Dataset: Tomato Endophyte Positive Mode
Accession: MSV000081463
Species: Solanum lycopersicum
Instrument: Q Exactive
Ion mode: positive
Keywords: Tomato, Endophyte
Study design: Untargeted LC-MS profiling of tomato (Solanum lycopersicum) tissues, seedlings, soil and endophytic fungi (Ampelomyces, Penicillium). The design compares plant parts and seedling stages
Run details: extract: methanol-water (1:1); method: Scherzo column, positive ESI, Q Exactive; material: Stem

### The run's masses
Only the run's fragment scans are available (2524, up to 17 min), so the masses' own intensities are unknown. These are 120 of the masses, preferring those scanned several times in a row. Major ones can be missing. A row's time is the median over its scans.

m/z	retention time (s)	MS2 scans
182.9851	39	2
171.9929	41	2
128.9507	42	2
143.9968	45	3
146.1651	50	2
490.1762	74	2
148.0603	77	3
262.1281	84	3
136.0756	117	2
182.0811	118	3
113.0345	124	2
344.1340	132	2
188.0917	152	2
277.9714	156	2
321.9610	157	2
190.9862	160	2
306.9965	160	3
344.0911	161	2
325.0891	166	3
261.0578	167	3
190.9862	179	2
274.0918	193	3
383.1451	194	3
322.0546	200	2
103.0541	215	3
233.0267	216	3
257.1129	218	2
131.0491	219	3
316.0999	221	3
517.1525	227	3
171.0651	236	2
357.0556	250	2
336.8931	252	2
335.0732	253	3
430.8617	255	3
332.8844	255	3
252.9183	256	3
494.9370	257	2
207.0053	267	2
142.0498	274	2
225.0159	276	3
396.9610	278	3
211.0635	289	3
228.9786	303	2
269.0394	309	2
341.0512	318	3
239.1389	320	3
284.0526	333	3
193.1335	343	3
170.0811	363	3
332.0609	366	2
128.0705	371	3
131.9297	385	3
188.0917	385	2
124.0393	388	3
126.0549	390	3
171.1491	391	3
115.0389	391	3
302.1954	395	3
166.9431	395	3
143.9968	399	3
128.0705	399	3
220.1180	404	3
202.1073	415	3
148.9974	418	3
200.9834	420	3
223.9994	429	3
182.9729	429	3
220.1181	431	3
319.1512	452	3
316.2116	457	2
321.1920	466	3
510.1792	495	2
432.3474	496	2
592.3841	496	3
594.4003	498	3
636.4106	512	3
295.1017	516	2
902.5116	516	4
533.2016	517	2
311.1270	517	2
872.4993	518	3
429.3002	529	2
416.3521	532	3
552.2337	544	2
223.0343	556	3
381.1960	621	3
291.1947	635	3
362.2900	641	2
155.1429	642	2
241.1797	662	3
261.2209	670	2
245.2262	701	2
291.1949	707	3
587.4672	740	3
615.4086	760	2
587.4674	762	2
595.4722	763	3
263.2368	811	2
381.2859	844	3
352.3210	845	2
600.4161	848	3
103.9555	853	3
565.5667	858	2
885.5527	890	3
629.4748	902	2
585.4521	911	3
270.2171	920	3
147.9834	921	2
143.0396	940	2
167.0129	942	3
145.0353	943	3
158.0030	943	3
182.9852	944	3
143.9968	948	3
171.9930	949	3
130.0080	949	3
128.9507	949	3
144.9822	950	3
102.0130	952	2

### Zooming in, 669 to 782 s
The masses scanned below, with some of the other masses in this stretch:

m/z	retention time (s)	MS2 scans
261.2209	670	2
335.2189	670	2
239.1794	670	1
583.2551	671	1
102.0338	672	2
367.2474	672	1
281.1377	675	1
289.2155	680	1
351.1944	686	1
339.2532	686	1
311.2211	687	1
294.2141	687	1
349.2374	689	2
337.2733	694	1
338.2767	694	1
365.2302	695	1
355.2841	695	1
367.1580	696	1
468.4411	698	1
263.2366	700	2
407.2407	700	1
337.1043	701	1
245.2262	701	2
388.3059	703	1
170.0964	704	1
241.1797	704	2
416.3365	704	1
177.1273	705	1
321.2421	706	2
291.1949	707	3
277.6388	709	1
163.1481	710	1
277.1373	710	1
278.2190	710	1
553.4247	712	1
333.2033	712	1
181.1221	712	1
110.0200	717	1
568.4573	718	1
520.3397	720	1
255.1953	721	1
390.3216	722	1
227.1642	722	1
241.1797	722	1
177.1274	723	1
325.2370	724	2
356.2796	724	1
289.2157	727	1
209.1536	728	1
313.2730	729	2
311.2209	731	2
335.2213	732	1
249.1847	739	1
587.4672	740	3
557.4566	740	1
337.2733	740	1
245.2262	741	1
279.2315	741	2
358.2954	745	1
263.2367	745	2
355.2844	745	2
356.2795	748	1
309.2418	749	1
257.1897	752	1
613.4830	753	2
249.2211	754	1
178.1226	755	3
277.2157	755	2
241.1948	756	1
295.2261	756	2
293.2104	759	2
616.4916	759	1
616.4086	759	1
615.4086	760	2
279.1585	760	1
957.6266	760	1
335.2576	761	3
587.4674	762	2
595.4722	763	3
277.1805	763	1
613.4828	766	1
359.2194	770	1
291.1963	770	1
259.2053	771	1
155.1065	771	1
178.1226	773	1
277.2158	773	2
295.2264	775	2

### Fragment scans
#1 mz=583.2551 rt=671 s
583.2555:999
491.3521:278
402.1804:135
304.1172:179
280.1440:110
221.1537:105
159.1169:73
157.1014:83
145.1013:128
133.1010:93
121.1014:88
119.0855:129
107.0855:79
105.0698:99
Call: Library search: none. No confident formula. Small ions: 159.1169 C12H15+, 157.1014 C12H13+, 145.1013 C11H13+, 133.1010 C10H13+, 121.1014 C9H13+, 119.0855 C9H11+, 107.0855 C8H11+, 105.0698 C8H9+.

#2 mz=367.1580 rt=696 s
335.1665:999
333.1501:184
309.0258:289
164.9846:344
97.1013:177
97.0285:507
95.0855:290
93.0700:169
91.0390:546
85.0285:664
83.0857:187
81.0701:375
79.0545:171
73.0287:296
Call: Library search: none. No confident formula. Small ions: 97.1013 C7H13+, 97.0285 C5H5O2+, 95.0855 C7H11+, 93.0700 C7H9+, 91.0390 C3H7O3+, 85.0285 C4H5O2+, 83.0857 C6H11+, 81.0701 C6H9+, 79.0545 C6H7+, 73.0287 C3H5O2+.

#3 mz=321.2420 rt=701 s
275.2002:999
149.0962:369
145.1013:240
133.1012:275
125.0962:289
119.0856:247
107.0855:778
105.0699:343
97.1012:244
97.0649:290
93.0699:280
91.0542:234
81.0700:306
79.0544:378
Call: Tentatively the lipid FA 18:4;O ethyl ester (C20H32O3, [M+H]+). (p = 0.69).
Fragment ions: m/z 79.0544 C6H7+; m/z 81.0700 C6H9+; m/z 91.0542 C7H7+; m/z 93.0699 C7H9+; m/z 97.0649 C6H9O+; m/z 97.1012 C7H13+; m/z 105.0699 C8H9+; m/z 107.0855 C8H11+; m/z 119.0856 C9H11+; m/z 125.0962 C8H13O+ (C12H20O2 lost); m/z 133.1012 C10H13+ (C10H20O3 lost); m/z 145.1013 C11H13+ (C9H20O3 lost); m/z 149.0962 C10H13O+ (C10H20O2 lost); m/z 275.2002 C18H27O2+ (C2H6O lost)

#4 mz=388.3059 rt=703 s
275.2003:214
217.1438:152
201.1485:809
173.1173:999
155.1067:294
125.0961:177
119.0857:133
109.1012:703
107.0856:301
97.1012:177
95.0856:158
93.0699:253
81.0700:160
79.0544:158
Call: Ion C21H42NO5+, likely [M+NH4]+ of C21H38O5; structure open. (p = 0.81).
Fragment ions: m/z 79.0544 C6H7+; m/z 81.0700 C6H9+; m/z 93.0699 C7H9+; m/z 95.0856 C7H11+; m/z 97.1012 C7H13+; m/z 107.0856 C8H11+; m/z 109.1012 C8H13+; m/z 119.0857 C9H11+; m/z 125.0961 C8H13O+; m/z 155.1067 C9H15O2+; m/z 173.1173 C9H17O3+; m/z 201.1485 C11H21O3+ (C10H21NO2 lost); m/z 217.1438 C11H21O4+ (C10H21NO lost); m/z 275.2003 C18H27O2+

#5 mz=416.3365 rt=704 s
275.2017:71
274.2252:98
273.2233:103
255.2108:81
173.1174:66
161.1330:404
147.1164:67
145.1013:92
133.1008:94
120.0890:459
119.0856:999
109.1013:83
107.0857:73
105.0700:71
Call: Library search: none. No confident formula. Small ions: 173.1174 C9H17O3+, 161.1330 C12H17+, 147.1164 C11H15+, 145.1013 C11H13+, 133.1008 C10H13+, 119.0856 C9H11+, 109.1013 C8H13+, 107.0857 C8H11+, 105.0700 C8H9+.

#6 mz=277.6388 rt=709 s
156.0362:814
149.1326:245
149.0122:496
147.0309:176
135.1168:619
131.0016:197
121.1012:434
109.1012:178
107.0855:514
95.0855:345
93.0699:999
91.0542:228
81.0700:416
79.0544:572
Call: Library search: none. No confident formula.

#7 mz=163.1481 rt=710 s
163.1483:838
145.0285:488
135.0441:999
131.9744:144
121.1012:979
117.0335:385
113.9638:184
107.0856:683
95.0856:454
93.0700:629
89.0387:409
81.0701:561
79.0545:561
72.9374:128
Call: The ion is C12H19+. (p = 1.00).
Fragment ions: m/z 79.0545 C6H7+ (C6H12 lost); m/z 81.0701 C6H9+ (C6H10 lost); m/z 93.0700 C7H9+ (C5H10 lost); m/z 95.0856 C7H11+ (C5H8 lost); m/z 107.0856 C8H11+ (C4H8 lost); m/z 121.1012 C9H13+ (C3H6 lost); m/z 163.1483 C12H19+ (precursor)

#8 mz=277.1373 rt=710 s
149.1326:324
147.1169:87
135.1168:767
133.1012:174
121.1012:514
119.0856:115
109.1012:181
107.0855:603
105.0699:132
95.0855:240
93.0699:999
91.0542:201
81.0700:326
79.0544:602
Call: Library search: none. Tentative formulas, best first: C15H21N2OS+ 0.43. Small ions: 149.1326 C11H17+, 147.1169 C11H15+, 135.1168 C10H15+, 133.1012 C10H13+, 121.1012 C9H13+, 119.0856 C9H11+, 109.1012 C8H13+, 107.0855 C8H11+, 105.0699 C8H9+, 95.0855 C7H11+, 93.0699 C7H9+, 91.0542 C7H7+, 81.0700 C6H9+, 79.0544 C6H7+. Commonly read as 91.0542 (benzyl or tropylium), though other structures fit.

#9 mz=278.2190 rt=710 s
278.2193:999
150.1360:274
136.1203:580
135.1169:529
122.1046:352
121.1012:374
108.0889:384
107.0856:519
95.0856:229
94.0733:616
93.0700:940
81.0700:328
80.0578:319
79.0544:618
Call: The ion is C18H29O2+. (p = 0.95) Likely class: Fatty Acyls. The selected precursor is its M+1 isotope peak.

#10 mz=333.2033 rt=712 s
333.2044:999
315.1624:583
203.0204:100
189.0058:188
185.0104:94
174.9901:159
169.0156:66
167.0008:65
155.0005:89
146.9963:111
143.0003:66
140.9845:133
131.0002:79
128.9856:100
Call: The ion is C18H30NaO4+. A better scan would help confirm this.

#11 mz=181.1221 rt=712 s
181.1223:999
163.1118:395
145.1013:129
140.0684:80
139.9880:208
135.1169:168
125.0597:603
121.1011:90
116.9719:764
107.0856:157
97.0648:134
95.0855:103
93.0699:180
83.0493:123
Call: Ion C11H17O2+, likely [M+H]+ of C11H16O2; structure open. (p = 0.93).
Fragment ions: m/z 83.0493 C5H7O+ (C6H10O lost); m/z 93.0699 C7H9+ (C4H8O2 lost); m/z 95.0855 C7H11+ (C4H6O2 lost); m/z 97.0648 C6H9O+ (C5H8O lost); m/z 107.0856 C8H11+ (C3H6O2 lost); m/z 121.1011 C9H13+ (C2H4O2 lost); m/z 125.0597 C7H9O2+ (C4H8 lost); m/z 135.1169 C10H15+ (CH2O2 lost); m/z 145.1013 C11H13+ (2 H2O lost); m/z 163.1118 C11H15O+ (H2O lost); m/z 181.1223 C11H17O2+ (precursor)

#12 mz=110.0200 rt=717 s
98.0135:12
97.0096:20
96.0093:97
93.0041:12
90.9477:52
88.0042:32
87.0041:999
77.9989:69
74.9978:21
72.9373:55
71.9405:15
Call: Likely inorganic or metal-containing ion. (p = 0.92)

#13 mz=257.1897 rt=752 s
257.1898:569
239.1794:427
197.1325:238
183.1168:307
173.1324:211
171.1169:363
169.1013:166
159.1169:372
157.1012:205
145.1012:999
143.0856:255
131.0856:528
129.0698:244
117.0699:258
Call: The ion is C18H25O+. (p = 1.00).
Fragment ions: m/z 117.0699 C9H9+ (C9H16O lost); m/z 129.0698 C10H9+ (C8H16O lost); m/z 131.0856 C10H11+ (C8H14O lost); m/z 143.0856 C11H11+ (C7H14O lost); m/z 145.1012 C11H13+ (C7H12O lost); m/z 157.1012 C12H13+ (C6H12O lost); m/z 159.1169 C12H15+ (C6H10O lost); m/z 169.1013 C13H13+ (C5H12O lost); m/z 171.1169 C13H15+ (C5H10O lost); m/z 173.1324 C13H17+ (C5H8O lost); m/z 183.1168 C14H15+ (C4H10O lost); m/z 197.1325 C15H17+ (C3H8O lost); m/z 239.1794 C18H23+ (H2O lost); m/z 257.1898 C18H25O+ (precursor)

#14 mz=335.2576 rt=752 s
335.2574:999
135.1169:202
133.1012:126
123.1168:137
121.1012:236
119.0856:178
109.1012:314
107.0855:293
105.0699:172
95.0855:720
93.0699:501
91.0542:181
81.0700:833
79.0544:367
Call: The ion is C21H35O3+. (p = 1.00).
Fragment ions: m/z 79.0544 C6H7+; m/z 81.0700 C6H9+; m/z 91.0542 C7H7+; m/z 93.0699 C7H9+; m/z 95.0855 C7H11+; m/z 105.0699 C8H9+; m/z 107.0855 C8H11+; m/z 109.1012 C8H13+; m/z 119.0856 C9H11+; m/z 121.1012 C9H13+; m/z 123.1168 C9H15+; m/z 133.1012 C10H13+; m/z 135.1169 C10H15+; m/z 335.2574 C21H35O3+ (precursor)

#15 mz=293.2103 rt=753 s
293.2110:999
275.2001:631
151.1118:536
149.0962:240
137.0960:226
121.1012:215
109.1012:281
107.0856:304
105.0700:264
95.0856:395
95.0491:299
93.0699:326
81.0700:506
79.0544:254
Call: The ion is C18H29O3+. (p = 1.00). Likely class: Fatty Acyls.
Fragment ions: m/z 79.0544 C6H7+; m/z 81.0700 C6H9+; m/z 93.0699 C7H9+; m/z 95.0491 C6H7O+ (C12H22O2 lost); m/z 95.0856 C7H11+ (C11H18O3 lost); m/z 105.0700 C8H9+ (C10H20O3 lost); m/z 107.0856 C8H11+ (C10H18O3 lost); m/z 109.1012 C8H13+ (C10H16O3 lost); m/z 121.1012 C9H13+ (C9H16O3 lost); m/z 137.0960 C9H13O+ (C9H16O2 lost); m/z 149.0962 C10H13O+ (C8H16O2 lost); m/z 151.1118 C10H15O+ (C8H14O2 lost); m/z 275.2001 C18H27O2+ (H2O lost); m/z 293.2110 C18H29O3+ (precursor)

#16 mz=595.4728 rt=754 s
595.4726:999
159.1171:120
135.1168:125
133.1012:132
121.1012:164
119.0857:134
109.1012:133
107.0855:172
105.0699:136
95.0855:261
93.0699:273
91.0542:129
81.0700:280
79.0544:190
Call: The ion is C39H63O4+. (p = 1.00). Likely class: Glycerolipids.
Fragment ions: m/z 79.0544 C6H7+; m/z 81.0700 C6H9+; m/z 91.0542 C7H7+; m/z 93.0699 C7H9+; m/z 95.0855 C7H11+; m/z 105.0699 C8H9+; m/z 107.0855 C8H11+; m/z 109.1012 C8H13+; m/z 119.0857 C9H11+; m/z 121.1012 C9H13+; m/z 133.1012 C10H13+; m/z 135.1168 C10H15+; m/z 159.1171 C12H15+; m/z 595.4726 C39H63O4+ (precursor)

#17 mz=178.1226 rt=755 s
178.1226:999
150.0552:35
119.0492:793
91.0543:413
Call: The ion is C11H16NO+. (p = 1.00).
Fragment ions: m/z 91.0543 C7H7+ (C4H9NO lost); m/z 119.0492 C8H7O+ (C3H9N lost); m/z 178.1226 C11H16NO+ (precursor)
Structure candidates for C11H16NO [M]+, most likely first: 12% [(E)-2-(4-hydroxyphenyl)ethenyl]-trimethylazanium, C[N+](C)(C)C=Cc1ccc(O)cc1; 10% trimethyl(phenacyl)azanium, C[N+](C)(C)CC(=O)c1ccccc1; 6% trimethyl-(4-methylbenzoyl)azanium, Cc1ccc(C(=O)[N+](C)(C)C)cc1; 5% (2-formylphenyl)methyl-trimethylazanium, C[N+](C)(C)Cc1ccccc1C=O; 67% none of these

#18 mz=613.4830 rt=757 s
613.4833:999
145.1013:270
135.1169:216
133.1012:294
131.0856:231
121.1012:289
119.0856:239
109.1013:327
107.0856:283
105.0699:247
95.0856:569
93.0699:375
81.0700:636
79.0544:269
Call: The ion is C39H65O5+. (p = 1.00). Likely class: Glycerolipids.
Fragment ions: m/z 79.0544 C6H7+; m/z 81.0700 C6H9+; m/z 93.0699 C7H9+; m/z 95.0856 C7H11+; m/z 105.0699 C8H9+; m/z 107.0856 C8H11+; m/z 109.1013 C8H13+; m/z 119.0856 C9H11+; m/z 121.1012 C9H13+; m/z 131.0856 C10H11+; m/z 133.1012 C10H13+; m/z 135.1169 C10H15+; m/z 145.1013 C11H13+; m/z 613.4833 C39H65O5+ (precursor)

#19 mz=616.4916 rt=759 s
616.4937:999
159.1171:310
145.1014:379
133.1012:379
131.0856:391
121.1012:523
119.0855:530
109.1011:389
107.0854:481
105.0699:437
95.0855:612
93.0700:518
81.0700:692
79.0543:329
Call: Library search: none. Tentative formulas, best first: C38H66NO5+ 0.89. If right, neutral C38H65NO5, [M+H]+. Under C38H66NO5+: assigned product ions: 159.1171 C12H15+, 145.1014 C11H13+, 133.1012 C10H13+, 131.0856 C10H11+, 121.1012 C9H13+, 119.0855 C9H11+, 109.1011 C8H13+, 107.0854 C8H11+, 105.0699 C8H9+, 95.0855 C7H11+, 93.0700 C7H9+, 81.0700 C6H9+, 79.0543 C6H7+.

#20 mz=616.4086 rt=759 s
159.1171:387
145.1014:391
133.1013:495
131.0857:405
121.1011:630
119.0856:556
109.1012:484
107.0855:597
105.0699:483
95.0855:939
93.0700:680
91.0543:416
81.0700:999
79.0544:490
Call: Ion C40H55O5+, likely [M+H]+ of C40H54O5; structure open. (p = 0.89) Likely class: Prenol lipids. The selected precursor is its M+1 isotope peak.

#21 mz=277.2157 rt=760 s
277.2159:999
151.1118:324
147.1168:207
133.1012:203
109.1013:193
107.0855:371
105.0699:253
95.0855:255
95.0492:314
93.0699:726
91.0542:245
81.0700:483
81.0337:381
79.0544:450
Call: The ion is C18H29O2+. (p = 1.00).
Fragment ions: m/z 79.0544 C6H7+ (C12H22O2 lost); m/z 81.0337 C5H5O+ (C13H24O lost); m/z 81.0700 C6H9+ (C12H20O2 lost); m/z 91.0542 C7H7+ (C11H22O2 lost); m/z 93.0699 C7H9+ (C11H20O2 lost); m/z 95.0492 C6H7O+ (C12H22O lost); m/z 95.0855 C7H11+ (C11H18O2 lost); m/z 105.0699 C8H9+ (C10H20O2 lost); m/z 107.0855 C8H11+ (C10H18O2 lost); m/z 109.1013 C8H13+ (C10H16O2 lost); m/z 133.1012 C10H13+ (C8H16O2 lost); m/z 147.1168 C11H15+ (C7H14O2 lost); m/z 151.1118 C10H15O+ (C8H14O lost); m/z 277.2159 C18H29O2+ (precursor)

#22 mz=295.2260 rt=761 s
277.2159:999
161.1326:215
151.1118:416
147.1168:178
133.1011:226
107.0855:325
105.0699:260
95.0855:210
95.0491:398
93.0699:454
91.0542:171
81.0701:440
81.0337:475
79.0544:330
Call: The ion is C18H31O3+. (p = 1.00).
Fragment ions: m/z 79.0544 C6H7+; m/z 81.0337 C5H5O+; m/z 81.0701 C6H9+; m/z 91.0542 C7H7+; m/z 93.0699 C7H9+; m/z 95.0491 C6H7O+; m/z 95.0855 C7H11+; m/z 105.0699 C8H9+ (C10H22O3 lost); m/z 107.0855 C8H11+ (C10H20O3 lost); m/z 133.1011 C10H13+ (C8H18O3 lost); m/z 147.1168 C11H15+ (C7H16O3 lost); m/z 151.1118 C10H15O+ (C8H16O2 lost); m/z 161.1326 C12H17+ (C6H14O3 lost); m/z 277.2159 C18H29O2+ (H2O lost)

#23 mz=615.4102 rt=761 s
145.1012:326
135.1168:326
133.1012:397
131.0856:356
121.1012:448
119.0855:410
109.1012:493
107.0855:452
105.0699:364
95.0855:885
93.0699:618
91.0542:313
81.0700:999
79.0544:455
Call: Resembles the [M+NH4]+ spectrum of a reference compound (CC(CC(O)C(O)C(C)(C)O)C1CCC2(C)C3CCC4C(C)(C(=O)OC5OC(CO)C(O)C(O)C5O)C(O)CC(O)C45CC35CCC12C, m/z 702.4423); the precursor differs by -C3H5NO2. That gives C33H59O10+. The formula is firmer than the structure.
Fragment ions: m/z 79.0544 C6H7+; m/z 81.0700 C6H9+; m/z 91.0542 C7H7+; m/z 93.0699 C7H9+; m/z 95.0855 C7H11+; m/z 105.0699 C8H9+; m/z 107.0855 C8H11+; m/z 109.1012 C8H13+; m/z 119.0855 C9H11+; m/z 121.1012 C9H13+; m/z 131.0856 C10H11+; m/z 133.1012 C10H13+; m/z 135.1168 C10H15+; m/z 145.1012 C11H13+

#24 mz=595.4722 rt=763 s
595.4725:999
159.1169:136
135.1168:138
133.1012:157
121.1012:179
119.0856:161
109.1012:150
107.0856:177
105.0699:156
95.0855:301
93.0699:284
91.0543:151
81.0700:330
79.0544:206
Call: The ion is C39H63O4+. (p = 1.00). Likely class: Glycerolipids.
Fragment ions: m/z 79.0544 C6H7+; m/z 81.0700 C6H9+; m/z 91.0543 C7H7+; m/z 93.0699 C7H9+; m/z 95.0855 C7H11+; m/z 105.0699 C8H9+; m/z 107.0856 C8H11+; m/z 109.1012 C8H13+; m/z 119.0856 C9H11+; m/z 121.1012 C9H13+; m/z 133.1012 C10H13+; m/z 135.1168 C10H15+; m/z 159.1169 C12H15+; m/z 595.4725 C39H63O4+ (precursor)

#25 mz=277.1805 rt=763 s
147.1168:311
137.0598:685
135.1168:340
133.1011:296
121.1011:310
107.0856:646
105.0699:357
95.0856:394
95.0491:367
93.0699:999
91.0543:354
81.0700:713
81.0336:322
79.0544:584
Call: The ion is C17H25O3+. (p = 1.00).
Fragment ions: m/z 79.0544 C6H7+ (C11H18O3 lost); m/z 81.0336 C5H5O+ (C12H20O2 lost); m/z 81.0700 C6H9+ (C11H16O3 lost); m/z 91.0543 C7H7+ (C10H18O3 lost); m/z 93.0699 C7H9+ (C10H16O3 lost); m/z 95.0491 C6H7O+ (C11H18O2 lost); m/z 95.0856 C7H11+ (C10H14O3 lost); m/z 105.0699 C8H9+ (C9H16O3 lost); m/z 107.0856 C8H11+ (C9H14O3 lost); m/z 121.1011 C9H13+ (C8H12O3 lost); m/z 133.1011 C10H13+ (C7H12O3 lost); m/z 135.1168 C10H15+ (C7H10O3 lost); m/z 137.0598 C8H9O2+ (C9H16O lost); m/z 147.1168 C11H15+ (C6H10O3 lost)

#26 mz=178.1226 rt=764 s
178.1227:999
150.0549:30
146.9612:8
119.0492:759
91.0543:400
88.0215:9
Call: The ion is C11H16NO+. (p = 1.00).
Fragment ions: m/z 91.0543 C7H7+ (C4H9NO lost); m/z 119.0492 C8H7O+ (C3H9N lost); m/z 178.1227 C11H16NO+ (precursor)
Structure candidates for C11H16NO [M]+, most likely first: 12% [(E)-2-(4-hydroxyphenyl)ethenyl]-trimethylazanium, C[N+](C)(C)C=Cc1ccc(O)cc1; 10% trimethyl(phenacyl)azanium, C[N+](C)(C)CC(=O)c1ccccc1; 6% trimethyl-(4-methylbenzoyl)azanium, Cc1ccc(C(=O)[N+](C)(C)C)cc1; 5% (2-formylphenyl)methyl-trimethylazanium, C[N+](C)(C)Cc1ccccc1C=O; 67% none of these

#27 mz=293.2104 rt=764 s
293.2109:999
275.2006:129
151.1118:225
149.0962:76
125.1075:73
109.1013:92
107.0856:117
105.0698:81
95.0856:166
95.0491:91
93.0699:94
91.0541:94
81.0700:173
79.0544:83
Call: The ion is C18H29O3+. (p = 0.99).
Fragment ions: m/z 79.0544 C6H7+; m/z 81.0700 C6H9+; m/z 91.0541 C7H7+; m/z 93.0699 C7H9+; m/z 95.0491 C6H7O+ (C12H22O2 lost); m/z 95.0856 C7H11+ (C11H18O3 lost); m/z 105.0698 C8H9+ (C10H20O3 lost); m/z 107.0856 C8H11+ (C10H18O3 lost); m/z 109.1013 C8H13+ (C10H16O3 lost); m/z 149.0962 C10H13O+ (C8H16O2 lost); m/z 151.1118 C10H15O+ (C8H14O2 lost); m/z 275.2006 C18H27O2+ (H2O lost); m/z 293.2109 C18H29O3+ (precursor)

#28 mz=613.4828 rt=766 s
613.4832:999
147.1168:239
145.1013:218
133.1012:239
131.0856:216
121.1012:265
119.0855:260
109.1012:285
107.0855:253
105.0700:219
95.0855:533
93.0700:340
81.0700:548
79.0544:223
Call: The ion is C39H65O5+. (p = 1.00). Likely class: Glycerolipids.
Fragment ions: m/z 79.0544 C6H7+; m/z 81.0700 C6H9+; m/z 93.0700 C7H9+; m/z 95.0855 C7H11+; m/z 105.0700 C8H9+; m/z 107.0855 C8H11+; m/z 109.1012 C8H13+; m/z 119.0855 C9H11+; m/z 121.1012 C9H13+; m/z 131.0856 C10H11+; m/z 133.1012 C10H13+; m/z 145.1013 C11H13+; m/z 147.1168 C11H15+; m/z 613.4832 C39H65O5+ (precursor)

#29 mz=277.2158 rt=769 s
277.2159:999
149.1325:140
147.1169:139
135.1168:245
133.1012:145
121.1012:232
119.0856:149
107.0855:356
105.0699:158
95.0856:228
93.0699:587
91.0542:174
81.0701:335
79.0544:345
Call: The ion is C18H29O2+. (p = 1.00).
Fragment ions: m/z 79.0544 C6H7+ (C12H22O2 lost); m/z 81.0701 C6H9+ (C12H20O2 lost); m/z 91.0542 C7H7+ (C11H22O2 lost); m/z 93.0699 C7H9+ (C11H20O2 lost); m/z 95.0856 C7H11+ (C11H18O2 lost); m/z 105.0699 C8H9+ (C10H20O2 lost); m/z 107.0855 C8H11+ (C10H18O2 lost); m/z 119.0856 C9H11+ (C9H18O2 lost); m/z 121.1012 C9H13+ (C9H16O2 lost); m/z 133.1012 C10H13+ (C8H16O2 lost); m/z 135.1168 C10H15+ (C8H14O2 lost); m/z 147.1169 C11H15+ (C7H14O2 lost); m/z 149.1325 C11H17+ (C7H12O2 lost); m/z 277.2159 C18H29O2+ (precursor)

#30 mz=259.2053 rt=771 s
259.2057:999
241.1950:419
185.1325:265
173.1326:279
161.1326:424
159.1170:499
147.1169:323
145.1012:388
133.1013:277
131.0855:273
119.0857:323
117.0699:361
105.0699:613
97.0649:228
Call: The ion is C18H27O+. (p = 1.00). Likely class: Fatty Acyls.
Fragment ions: m/z 97.0649 C6H9O+ (C12H18 lost); m/z 105.0699 C8H9+ (C10H18O lost); m/z 117.0699 C9H9+ (C9H18O lost); m/z 119.0857 C9H11+ (C9H16O lost); m/z 131.0855 C10H11+ (C8H16O lost); m/z 133.1013 C10H13+ (C8H14O lost); m/z 145.1012 C11H13+ (C7H14O lost); m/z 147.1169 C11H15+ (C7H12O lost); m/z 159.1170 C12H15+ (C6H12O lost); m/z 161.1326 C12H17+ (C6H10O lost); m/z 173.1326 C13H17+ (C5H10O lost); m/z 185.1325 C14H17+ (C4H10O lost); m/z 241.1950 C18H25+ (H2O lost); m/z 259.2057 C18H27O+ (precursor)

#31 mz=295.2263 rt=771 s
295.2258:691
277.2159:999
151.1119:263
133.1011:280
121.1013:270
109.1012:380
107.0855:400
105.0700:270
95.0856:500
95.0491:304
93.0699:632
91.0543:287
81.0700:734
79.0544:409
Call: The ion is C18H31O3+. (p = 1.00).
Fragment ions: m/z 79.0544 C6H7+; m/z 81.0700 C6H9+; m/z 91.0543 C7H7+; m/z 93.0699 C7H9+; m/z 95.0491 C6H7O+; m/z 95.0856 C7H11+; m/z 105.0700 C8H9+ (C10H22O3 lost); m/z 107.0855 C8H11+ (C10H20O3 lost); m/z 109.1012 C8H13+ (C10H18O3 lost); m/z 121.1013 C9H13+ (C9H18O3 lost); m/z 133.1011 C10H13+ (C8H18O3 lost); m/z 151.1119 C10H15O+ (C8H16O2 lost); m/z 277.2159 C18H29O2+ (H2O lost); m/z 295.2258 C18H31O3+ (precursor)

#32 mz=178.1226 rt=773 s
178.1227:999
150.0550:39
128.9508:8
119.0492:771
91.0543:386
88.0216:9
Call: The ion is C11H16NO+. (p = 1.00).
Fragment ions: m/z 91.0543 C7H7+ (C4H9NO lost); m/z 119.0492 C8H7O+ (C3H9N lost); m/z 178.1227 C11H16NO+ (precursor)
Structure candidates for C11H16NO [M]+, most likely first: 12% [(E)-2-(4-hydroxyphenyl)ethenyl]-trimethylazanium, C[N+](C)(C)C=Cc1ccc(O)cc1; 10% trimethyl(phenacyl)azanium, C[N+](C)(C)CC(=O)c1ccccc1; 6% trimethyl-(4-methylbenzoyl)azanium, Cc1ccc(C(=O)[N+](C)(C)C)cc1; 5% (2-formylphenyl)methyl-trimethylazanium, C[N+](C)(C)Cc1ccccc1C=O; 67% none of these

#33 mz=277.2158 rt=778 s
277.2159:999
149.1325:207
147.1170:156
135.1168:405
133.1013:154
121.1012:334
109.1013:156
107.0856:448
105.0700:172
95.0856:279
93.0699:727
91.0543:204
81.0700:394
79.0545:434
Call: The ion is C18H29O2+. (p = 1.00).
Fragment ions: m/z 79.0545 C6H7+ (C12H22O2 lost); m/z 81.0700 C6H9+ (C12H20O2 lost); m/z 91.0543 C7H7+ (C11H22O2 lost); m/z 93.0699 C7H9+ (C11H20O2 lost); m/z 95.0856 C7H11+ (C11H18O2 lost); m/z 105.0700 C8H9+ (C10H20O2 lost); m/z 107.0856 C8H11+ (C10H18O2 lost); m/z 109.1013 C8H13+ (C10H16O2 lost); m/z 121.1012 C9H13+ (C9H16O2 lost); m/z 133.1013 C10H13+ (C8H16O2 lost); m/z 135.1168 C10H15+ (C8H14O2 lost); m/z 147.1170 C11H15+ (C7H14O2 lost); m/z 149.1325 C11H17+ (C7H12O2 lost); m/z 277.2159 C18H29O2+ (precursor)

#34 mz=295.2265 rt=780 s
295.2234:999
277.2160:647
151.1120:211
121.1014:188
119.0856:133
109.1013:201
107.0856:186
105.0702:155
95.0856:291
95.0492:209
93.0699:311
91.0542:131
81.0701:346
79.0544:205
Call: Level 3: C18H30O3 | [M+H]+ | FA 18:3;O or isomer.
Fragment ions: m/z 79.0544 C6H7+; m/z 81.0701 C6H9+; m/z 91.0542 C7H7+; m/z 93.0699 C7H9+; m/z 95.0492 C6H7O+; m/z 95.0856 C7H11+; m/z 105.0702 C8H9+ (C10H22O3 lost); m/z 107.0856 C8H11+ (C10H20O3 lost); m/z 109.1013 C8H13+ (C10H18O3 lost); m/z 119.0856 C9H11+ (C9H20O3 lost); m/z 121.1014 C9H13+ (C9H18O3 lost); m/z 151.1120 C10H15O+ (C8H16O2 lost); m/z 277.2160 C18H29O2+ (H2O lost); m/z 295.2234 C18H31O3+ (precursor)

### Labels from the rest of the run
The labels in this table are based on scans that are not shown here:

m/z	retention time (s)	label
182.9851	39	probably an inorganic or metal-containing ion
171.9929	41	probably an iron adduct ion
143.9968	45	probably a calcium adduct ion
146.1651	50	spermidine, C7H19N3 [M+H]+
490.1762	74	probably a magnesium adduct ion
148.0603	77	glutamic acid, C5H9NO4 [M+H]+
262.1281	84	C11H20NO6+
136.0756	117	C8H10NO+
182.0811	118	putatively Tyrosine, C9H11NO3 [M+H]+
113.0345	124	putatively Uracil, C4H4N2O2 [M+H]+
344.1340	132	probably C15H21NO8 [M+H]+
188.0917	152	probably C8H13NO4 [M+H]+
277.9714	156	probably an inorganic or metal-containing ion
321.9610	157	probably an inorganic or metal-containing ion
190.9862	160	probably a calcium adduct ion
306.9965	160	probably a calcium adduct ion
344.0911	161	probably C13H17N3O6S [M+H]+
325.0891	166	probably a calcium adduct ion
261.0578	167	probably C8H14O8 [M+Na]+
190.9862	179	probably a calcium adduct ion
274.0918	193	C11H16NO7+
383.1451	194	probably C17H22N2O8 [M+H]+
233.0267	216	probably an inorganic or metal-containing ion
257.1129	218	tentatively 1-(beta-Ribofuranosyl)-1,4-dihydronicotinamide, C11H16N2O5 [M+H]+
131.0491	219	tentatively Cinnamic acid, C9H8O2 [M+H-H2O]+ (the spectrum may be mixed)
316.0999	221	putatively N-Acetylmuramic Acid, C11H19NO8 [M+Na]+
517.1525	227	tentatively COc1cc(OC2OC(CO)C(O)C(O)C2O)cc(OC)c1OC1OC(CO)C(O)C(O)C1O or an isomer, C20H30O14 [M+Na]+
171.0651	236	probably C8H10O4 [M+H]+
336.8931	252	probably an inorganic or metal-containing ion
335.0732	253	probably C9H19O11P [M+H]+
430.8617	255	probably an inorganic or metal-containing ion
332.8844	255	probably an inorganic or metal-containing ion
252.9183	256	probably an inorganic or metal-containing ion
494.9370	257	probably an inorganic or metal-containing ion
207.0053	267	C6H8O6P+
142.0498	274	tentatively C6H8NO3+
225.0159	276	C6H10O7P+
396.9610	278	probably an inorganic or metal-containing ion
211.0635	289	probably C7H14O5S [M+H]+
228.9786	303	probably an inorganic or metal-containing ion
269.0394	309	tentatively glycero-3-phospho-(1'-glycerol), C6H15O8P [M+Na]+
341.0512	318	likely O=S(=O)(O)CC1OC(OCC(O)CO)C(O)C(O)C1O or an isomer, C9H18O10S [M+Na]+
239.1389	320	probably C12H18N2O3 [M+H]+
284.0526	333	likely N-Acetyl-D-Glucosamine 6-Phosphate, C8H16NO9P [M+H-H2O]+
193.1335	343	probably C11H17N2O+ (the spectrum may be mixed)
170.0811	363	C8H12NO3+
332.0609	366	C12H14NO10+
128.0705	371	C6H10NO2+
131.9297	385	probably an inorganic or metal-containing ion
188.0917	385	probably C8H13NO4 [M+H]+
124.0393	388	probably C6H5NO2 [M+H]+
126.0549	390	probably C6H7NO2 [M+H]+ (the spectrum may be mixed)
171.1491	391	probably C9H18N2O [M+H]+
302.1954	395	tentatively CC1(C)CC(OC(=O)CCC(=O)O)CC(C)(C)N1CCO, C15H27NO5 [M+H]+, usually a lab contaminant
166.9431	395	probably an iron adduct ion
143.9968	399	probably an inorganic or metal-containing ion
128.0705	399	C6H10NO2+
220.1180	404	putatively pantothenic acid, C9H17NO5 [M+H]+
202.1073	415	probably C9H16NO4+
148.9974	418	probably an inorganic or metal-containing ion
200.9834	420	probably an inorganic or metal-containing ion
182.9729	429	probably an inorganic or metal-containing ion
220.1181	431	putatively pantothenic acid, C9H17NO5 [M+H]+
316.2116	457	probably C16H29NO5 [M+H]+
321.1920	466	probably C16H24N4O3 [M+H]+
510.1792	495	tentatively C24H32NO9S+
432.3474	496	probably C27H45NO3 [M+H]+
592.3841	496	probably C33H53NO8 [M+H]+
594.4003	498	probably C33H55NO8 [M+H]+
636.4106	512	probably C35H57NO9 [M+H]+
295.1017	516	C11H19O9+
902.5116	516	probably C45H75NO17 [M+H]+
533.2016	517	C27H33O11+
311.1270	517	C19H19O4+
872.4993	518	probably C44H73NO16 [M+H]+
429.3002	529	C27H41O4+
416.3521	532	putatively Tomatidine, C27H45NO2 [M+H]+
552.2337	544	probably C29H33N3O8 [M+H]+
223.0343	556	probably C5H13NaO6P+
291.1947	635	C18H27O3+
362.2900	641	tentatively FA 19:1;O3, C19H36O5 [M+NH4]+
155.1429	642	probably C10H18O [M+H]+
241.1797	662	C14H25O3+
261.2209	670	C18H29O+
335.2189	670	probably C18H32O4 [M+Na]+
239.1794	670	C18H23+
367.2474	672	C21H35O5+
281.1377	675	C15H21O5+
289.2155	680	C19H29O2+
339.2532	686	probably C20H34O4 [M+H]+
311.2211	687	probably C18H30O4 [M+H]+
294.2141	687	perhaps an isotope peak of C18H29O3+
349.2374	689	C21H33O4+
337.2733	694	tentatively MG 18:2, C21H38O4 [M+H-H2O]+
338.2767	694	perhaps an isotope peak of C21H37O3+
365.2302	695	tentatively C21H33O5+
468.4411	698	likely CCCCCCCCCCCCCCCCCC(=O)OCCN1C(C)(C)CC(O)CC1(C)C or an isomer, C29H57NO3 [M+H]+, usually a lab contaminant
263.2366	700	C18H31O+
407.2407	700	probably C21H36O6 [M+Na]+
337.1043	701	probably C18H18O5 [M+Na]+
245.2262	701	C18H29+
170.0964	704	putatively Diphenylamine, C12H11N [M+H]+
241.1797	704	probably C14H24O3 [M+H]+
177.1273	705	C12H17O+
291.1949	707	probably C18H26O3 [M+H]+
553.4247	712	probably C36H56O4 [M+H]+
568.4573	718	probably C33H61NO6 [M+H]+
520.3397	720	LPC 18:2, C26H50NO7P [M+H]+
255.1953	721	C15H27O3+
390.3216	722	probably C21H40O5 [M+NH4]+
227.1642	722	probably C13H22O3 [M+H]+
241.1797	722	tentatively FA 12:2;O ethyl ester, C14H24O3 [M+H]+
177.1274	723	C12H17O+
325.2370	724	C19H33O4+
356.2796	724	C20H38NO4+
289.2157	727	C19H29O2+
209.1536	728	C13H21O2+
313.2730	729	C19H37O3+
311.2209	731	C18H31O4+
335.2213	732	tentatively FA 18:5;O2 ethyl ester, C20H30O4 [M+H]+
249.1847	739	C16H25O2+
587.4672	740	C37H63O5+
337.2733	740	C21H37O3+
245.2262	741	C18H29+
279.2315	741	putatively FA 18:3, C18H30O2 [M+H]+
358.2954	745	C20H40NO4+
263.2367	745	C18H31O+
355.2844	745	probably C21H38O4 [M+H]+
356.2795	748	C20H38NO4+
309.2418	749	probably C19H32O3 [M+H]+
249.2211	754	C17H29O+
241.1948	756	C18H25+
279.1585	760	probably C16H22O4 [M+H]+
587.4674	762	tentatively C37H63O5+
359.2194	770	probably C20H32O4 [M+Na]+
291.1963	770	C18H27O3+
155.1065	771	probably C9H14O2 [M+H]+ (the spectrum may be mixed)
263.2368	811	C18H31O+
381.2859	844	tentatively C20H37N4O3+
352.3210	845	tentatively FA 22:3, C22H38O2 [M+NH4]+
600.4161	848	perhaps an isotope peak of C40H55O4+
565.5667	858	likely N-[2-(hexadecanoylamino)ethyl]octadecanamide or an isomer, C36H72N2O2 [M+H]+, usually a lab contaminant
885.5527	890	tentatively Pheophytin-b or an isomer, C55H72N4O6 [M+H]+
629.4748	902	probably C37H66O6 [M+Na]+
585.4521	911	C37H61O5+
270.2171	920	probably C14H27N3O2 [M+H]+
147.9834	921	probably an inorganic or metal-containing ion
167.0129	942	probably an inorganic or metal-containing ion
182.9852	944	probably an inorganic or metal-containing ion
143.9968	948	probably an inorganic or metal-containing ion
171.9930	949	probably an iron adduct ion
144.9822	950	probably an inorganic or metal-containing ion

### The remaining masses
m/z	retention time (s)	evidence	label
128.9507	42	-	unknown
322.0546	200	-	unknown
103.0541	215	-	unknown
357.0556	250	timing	probably [M+Na]+ of the molecule that gives 335.0732 (C9H19O11P)
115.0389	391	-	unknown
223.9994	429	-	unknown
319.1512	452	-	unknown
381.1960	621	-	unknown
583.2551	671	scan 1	unknown
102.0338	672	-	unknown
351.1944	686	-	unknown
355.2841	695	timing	probably [M+H]+ of the molecule that gives 337.2733 (tentatively MG 18:2)
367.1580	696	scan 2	unknown
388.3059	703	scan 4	probably C21H38O5 [M+NH4]+
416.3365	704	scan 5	unknown
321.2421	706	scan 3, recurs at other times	tentatively FA 18:4;O ethyl ester, C20H32O3 [M+H]+ (perhaps background, or a peak's tail)
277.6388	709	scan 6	unknown
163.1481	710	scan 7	C12H19+
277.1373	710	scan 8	unknown
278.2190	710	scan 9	perhaps an isotope peak of C18H29O2+
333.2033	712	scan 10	probably C18H30NaO4+
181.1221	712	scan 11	probably C11H16O2 [M+H]+
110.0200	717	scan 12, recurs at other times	probably an inorganic or metal-containing ion (perhaps background, or a peak's tail)
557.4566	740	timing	probably [2M+H]+ of the molecule that gives 279.2315 (putatively FA 18:3)
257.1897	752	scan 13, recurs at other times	C18H25O+ (perhaps background, or a peak's tail)
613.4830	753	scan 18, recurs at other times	C39H65O5+ (perhaps background, or a peak's tail)
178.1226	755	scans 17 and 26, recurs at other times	C11H16NO+ (perhaps background, or a peak's tail)
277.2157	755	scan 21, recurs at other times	C18H29O2+ (perhaps background, or a peak's tail)
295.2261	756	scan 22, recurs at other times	C18H31O3+ (perhaps background, or a peak's tail)
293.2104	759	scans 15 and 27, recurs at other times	C18H29O3+ (perhaps background, or a peak's tail)
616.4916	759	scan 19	unknown
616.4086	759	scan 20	perhaps an isotope peak of C40H55O5+
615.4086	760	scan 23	C33H59O10+
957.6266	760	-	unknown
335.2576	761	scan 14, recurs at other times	C21H35O3+ (perhaps background, or a peak's tail)
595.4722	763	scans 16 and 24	C39H63O4+
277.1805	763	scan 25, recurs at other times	C17H25O3+ (perhaps background, or a peak's tail)
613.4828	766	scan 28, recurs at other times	C39H65O5+ (perhaps background, or a peak's tail)
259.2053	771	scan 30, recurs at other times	C18H27O+ (perhaps background, or a peak's tail)
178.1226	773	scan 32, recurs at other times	C11H16NO+ (perhaps background, or a peak's tail)
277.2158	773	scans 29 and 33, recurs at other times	C18H29O2+ (perhaps background, or a peak's tail)
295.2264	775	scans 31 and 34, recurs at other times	tentatively FA 18:3;O or an isomer, C18H30O3 [M+H]+ (perhaps background, or a peak's tail)
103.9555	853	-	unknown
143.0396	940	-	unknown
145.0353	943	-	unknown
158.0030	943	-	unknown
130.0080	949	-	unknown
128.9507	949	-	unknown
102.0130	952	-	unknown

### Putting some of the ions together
- At 253 s, 2 masses probably come from one molecule, C9H19O11P: 335.0732 [M+H]+ and 357.0556 [M+Na]+.
- At 694 s, 2 masses probably come from one molecule, tentatively MG 18:2 (C21H38O4): 337.2733 [M+H-H2O]+ and 355.2841 [M+H]+.
- At 741 s, 2 masses probably come from one molecule, putatively FA 18:3 (C18H30O2): 279.2315 [M+H]+ and 557.4566 [2M+H]+.